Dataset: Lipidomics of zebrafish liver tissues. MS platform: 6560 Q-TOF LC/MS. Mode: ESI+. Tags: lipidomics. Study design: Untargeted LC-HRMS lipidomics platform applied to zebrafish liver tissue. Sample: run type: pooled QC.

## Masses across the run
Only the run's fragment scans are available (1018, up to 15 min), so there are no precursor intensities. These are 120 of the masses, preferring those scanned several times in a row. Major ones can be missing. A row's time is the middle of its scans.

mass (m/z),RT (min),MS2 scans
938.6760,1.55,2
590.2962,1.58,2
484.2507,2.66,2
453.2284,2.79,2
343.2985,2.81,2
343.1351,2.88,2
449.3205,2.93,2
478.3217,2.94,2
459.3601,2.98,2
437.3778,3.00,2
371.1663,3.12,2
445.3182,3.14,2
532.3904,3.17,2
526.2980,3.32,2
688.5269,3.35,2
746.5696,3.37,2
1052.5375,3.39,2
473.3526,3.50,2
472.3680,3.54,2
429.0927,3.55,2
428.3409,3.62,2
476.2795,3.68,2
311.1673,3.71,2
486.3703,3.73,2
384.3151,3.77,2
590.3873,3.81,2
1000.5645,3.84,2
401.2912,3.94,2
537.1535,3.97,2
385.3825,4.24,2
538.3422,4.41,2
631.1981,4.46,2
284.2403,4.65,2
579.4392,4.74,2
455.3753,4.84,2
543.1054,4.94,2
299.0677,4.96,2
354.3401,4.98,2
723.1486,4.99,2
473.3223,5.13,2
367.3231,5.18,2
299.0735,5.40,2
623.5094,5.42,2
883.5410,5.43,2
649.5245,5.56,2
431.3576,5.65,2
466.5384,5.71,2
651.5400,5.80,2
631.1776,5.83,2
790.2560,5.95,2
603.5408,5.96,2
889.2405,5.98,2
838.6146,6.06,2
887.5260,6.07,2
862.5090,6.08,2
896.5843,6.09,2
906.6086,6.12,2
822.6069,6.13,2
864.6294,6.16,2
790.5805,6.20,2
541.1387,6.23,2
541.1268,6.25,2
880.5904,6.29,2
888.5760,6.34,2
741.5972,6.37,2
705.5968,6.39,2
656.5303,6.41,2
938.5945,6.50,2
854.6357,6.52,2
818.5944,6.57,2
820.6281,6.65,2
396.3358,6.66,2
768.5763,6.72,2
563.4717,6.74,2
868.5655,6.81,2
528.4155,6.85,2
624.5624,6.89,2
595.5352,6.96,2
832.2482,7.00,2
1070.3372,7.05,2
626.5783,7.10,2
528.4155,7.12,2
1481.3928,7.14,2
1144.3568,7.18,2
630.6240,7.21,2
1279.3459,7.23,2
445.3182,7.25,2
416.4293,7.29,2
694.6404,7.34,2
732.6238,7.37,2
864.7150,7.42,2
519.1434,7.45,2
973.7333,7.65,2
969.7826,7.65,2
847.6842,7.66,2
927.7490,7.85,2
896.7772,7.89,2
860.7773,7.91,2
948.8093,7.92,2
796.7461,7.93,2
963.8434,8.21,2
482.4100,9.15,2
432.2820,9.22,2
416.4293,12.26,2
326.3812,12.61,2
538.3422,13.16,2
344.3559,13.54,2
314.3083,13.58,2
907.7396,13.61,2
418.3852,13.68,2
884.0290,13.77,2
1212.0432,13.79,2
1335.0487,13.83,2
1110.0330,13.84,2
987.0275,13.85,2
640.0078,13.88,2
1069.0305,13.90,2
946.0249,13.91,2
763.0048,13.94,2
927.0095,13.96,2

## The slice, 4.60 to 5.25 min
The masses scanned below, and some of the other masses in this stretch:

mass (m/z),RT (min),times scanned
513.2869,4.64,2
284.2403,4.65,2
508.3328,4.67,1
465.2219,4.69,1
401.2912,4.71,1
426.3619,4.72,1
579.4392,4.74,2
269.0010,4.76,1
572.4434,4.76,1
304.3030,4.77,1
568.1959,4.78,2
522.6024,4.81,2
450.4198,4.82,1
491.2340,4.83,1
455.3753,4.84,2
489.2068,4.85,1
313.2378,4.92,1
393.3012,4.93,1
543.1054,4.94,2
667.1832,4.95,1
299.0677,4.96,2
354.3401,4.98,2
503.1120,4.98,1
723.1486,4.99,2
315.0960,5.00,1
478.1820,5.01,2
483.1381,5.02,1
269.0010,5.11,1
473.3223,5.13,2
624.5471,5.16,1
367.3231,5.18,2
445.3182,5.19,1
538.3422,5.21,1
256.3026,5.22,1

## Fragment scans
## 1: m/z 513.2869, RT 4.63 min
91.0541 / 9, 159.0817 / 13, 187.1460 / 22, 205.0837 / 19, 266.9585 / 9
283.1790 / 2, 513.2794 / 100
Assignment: Ion C28H42NaO7+, likely [M+Na]+ of C28H42O7; structure open. This ion alone may not settle the call. Confidence 0.77.

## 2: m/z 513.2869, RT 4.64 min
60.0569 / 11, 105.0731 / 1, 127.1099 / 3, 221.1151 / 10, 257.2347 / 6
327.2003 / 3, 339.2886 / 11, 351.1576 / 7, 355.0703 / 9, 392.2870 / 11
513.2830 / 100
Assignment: Ion C28H42NaO7+, likely [M+Na]+ of C28H42O7; structure open. This ion alone may not settle the call. Confidence 0.73.

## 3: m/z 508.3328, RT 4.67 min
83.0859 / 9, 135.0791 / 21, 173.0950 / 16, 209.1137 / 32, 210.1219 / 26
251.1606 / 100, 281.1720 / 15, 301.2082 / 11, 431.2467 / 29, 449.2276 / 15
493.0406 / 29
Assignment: The ion is C28H46NO7+. This scan alone may not settle the call. Much of the strong signal is not assigned to this ion.

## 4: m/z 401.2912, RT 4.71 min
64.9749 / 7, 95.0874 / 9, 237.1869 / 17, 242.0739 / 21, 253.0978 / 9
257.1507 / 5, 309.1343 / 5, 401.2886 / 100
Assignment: Tentative composition C20H42NaO6+. This ion alone may not settle the call.

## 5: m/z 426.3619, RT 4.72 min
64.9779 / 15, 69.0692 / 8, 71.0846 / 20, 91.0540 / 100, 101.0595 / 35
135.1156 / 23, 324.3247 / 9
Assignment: Tentative composition C25H48NO4+. Confidence 0.75.

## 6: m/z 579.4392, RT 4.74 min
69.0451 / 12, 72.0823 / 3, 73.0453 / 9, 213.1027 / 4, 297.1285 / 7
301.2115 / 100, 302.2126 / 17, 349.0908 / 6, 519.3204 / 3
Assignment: Tentative formulas, best first: C33H59N2O6+, score 0.13. By mass alone: 69.0451 C3H5N2+.

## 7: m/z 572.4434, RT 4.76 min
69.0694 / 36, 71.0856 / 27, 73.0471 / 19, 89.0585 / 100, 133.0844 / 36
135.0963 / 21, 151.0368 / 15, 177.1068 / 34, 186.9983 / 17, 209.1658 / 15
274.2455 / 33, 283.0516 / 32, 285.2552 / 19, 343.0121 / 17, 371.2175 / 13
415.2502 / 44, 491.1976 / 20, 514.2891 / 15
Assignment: Tentative composition C28H62NO10+. This scan alone may not settle the call.

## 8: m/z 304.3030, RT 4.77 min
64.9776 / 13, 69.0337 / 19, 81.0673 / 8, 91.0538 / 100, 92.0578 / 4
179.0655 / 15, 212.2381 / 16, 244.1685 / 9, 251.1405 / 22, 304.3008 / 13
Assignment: Tentative formulas, best first: C21H38N+, score 0.53. By mass alone: 91.0538 C7H7+.

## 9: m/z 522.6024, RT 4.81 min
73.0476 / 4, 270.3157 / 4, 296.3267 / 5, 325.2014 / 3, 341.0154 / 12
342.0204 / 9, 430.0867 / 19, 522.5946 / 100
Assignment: Tentative composition C36H76N+.

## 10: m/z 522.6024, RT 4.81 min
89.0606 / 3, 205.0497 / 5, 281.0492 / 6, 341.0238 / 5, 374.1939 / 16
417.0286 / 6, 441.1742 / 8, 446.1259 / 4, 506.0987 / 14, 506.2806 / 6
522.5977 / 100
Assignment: Tentative composition C36H76N+.

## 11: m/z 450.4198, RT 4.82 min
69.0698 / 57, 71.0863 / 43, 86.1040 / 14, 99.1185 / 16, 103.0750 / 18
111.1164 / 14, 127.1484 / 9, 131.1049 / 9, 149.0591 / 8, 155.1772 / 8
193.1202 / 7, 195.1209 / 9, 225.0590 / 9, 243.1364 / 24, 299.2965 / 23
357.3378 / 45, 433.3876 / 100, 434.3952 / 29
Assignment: Losses from the precursor: NH3 to 433.3876. By mass alone: 127.1484 C9H19+, 111.1164 C8H15+, 71.0863 C5H11+, 69.0698 C5H9+.

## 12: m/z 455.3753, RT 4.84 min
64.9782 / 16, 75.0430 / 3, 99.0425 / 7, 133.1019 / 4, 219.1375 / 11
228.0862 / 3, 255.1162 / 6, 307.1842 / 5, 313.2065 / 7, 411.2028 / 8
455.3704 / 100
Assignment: By mass alone: 133.1019 C10H13+, 75.0430 C3H7O2+.

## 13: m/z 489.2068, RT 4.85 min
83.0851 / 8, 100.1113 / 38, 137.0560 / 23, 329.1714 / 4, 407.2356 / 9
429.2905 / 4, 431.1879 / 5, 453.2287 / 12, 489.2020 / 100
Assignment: By mass alone: 100.1113 C6H14N+, 83.0851 C6H11+.

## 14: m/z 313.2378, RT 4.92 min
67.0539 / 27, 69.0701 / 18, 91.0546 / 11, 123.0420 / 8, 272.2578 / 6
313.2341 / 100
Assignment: Tentative formulas, best first: C18H33O4+, score 0.13. By mass alone: 91.0546 C7H7+, 69.0701 C5H9+, 67.0539 C5H7+.

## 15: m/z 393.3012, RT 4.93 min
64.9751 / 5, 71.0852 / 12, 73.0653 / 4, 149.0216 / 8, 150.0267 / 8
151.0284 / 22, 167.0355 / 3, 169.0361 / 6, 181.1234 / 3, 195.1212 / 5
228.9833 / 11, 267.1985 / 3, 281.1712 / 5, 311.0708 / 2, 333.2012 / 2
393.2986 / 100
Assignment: Tentative composition C22H42NaO4+.

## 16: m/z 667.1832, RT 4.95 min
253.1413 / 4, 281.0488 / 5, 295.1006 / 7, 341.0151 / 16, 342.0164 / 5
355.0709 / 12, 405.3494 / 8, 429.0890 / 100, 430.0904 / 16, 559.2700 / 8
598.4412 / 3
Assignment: Reads as siloxane background ion. Confidence 0.95.

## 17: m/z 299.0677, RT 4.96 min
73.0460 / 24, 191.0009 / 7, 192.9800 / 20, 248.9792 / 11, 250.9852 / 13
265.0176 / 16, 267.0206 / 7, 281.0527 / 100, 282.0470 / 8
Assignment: Reads as siloxane background ion. This scan alone may not settle the call. Confidence 0.93.

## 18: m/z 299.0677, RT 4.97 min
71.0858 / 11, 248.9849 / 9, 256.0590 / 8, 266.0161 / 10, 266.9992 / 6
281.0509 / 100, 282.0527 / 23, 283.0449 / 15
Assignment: Reads as siloxane background ion. Confidence 0.95.

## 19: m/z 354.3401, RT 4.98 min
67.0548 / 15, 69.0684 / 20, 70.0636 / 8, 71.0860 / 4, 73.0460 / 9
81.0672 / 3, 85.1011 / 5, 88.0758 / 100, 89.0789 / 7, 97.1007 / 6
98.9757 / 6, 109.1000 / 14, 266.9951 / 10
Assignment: Ion C22H44NO2+, likely [M+H]+ of C22H43NO2; structure open. Confidence 0.83.

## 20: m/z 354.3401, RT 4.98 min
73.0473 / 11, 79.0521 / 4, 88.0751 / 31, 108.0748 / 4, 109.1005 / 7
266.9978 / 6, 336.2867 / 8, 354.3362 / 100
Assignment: Tentative composition C22H44NO2+. Confidence 0.75.

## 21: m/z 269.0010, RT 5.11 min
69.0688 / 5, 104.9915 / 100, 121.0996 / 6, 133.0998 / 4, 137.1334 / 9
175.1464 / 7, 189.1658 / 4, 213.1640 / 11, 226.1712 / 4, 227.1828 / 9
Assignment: No confident match or formula.

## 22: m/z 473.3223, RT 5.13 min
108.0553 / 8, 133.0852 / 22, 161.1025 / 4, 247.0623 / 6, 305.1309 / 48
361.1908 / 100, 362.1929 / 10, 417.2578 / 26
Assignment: Ion C29H46O3P+, likely [M+H]+ of C29H45O3P; structure open. Confidence 0.90. Class: Benzene and substituted derivatives.
Possible structures for C29H45O3P [M+H]+ (probability):
  CC(C)(C)c1ccc(OP(C)(=O)Oc2ccc(C(C)(C)C)cc2C(C)(C)C)c(C(C)(C)C)c1 (25%)
  bis(2,4-ditert-butylphenyl) methyl phosphite, COP(Oc1ccc(C(C)(C)C)cc1C(C)(C)C)Oc1ccc(C(C)(C)C)cc1C(C)(C)C (14%)
  Cc1cc(C(C)(C)C)c(OP(O)Oc2ccc(C(C)(C)C)cc2C(C)(C)C)c(C(C)(C)C)c1 (11%)
  something else (50%)

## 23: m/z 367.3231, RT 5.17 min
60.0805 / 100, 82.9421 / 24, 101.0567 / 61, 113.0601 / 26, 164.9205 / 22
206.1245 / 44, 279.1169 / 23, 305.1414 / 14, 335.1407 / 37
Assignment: By mass alone: 113.0601 C6H9O2+, 60.0805 C3H10N+.

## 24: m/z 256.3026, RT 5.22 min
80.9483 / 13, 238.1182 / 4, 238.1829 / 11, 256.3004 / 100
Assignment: Tentative composition C17H38N+. This scan alone may not settle the call.

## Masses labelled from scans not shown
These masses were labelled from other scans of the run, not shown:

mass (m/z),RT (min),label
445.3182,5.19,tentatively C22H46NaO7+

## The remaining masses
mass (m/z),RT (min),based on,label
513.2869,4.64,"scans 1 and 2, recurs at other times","probably C28H42O7 [M+Na]+ (perhaps background, or a peak's tail)"
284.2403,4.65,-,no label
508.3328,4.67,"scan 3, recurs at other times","probably C28H46NO7+ (the spectrum may be mixed) (perhaps background, or a peak's tail)"
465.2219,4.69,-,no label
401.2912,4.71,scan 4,tentatively C20H42NaO6+
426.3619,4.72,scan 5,tentatively C25H48NO4+
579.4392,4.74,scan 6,no label
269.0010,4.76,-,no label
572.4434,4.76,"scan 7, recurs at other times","tentatively C28H62NO10+ (perhaps background, or a peak's tail)"
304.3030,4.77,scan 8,no label
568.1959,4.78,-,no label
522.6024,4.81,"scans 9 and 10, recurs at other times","tentatively C36H76N+ (perhaps background, or a peak's tail)"
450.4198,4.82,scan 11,no label
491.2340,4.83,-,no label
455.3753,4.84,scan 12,no label
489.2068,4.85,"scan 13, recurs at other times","no label (perhaps background, or a peak's tail)"
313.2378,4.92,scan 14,no label
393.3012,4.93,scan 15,tentatively C22H42NaO4+
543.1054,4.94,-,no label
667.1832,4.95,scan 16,probably a siloxane background ion
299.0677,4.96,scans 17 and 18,probably a siloxane background ion
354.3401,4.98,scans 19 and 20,probably C22H43NO2 [M+H]+
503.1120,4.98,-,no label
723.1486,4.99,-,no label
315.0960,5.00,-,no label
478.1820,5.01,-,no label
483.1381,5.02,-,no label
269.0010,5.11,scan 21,no label
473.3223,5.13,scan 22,probably C29H45O3P [M+H]+
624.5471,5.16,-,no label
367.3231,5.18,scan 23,no label
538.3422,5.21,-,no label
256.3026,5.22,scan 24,tentatively C17H38N+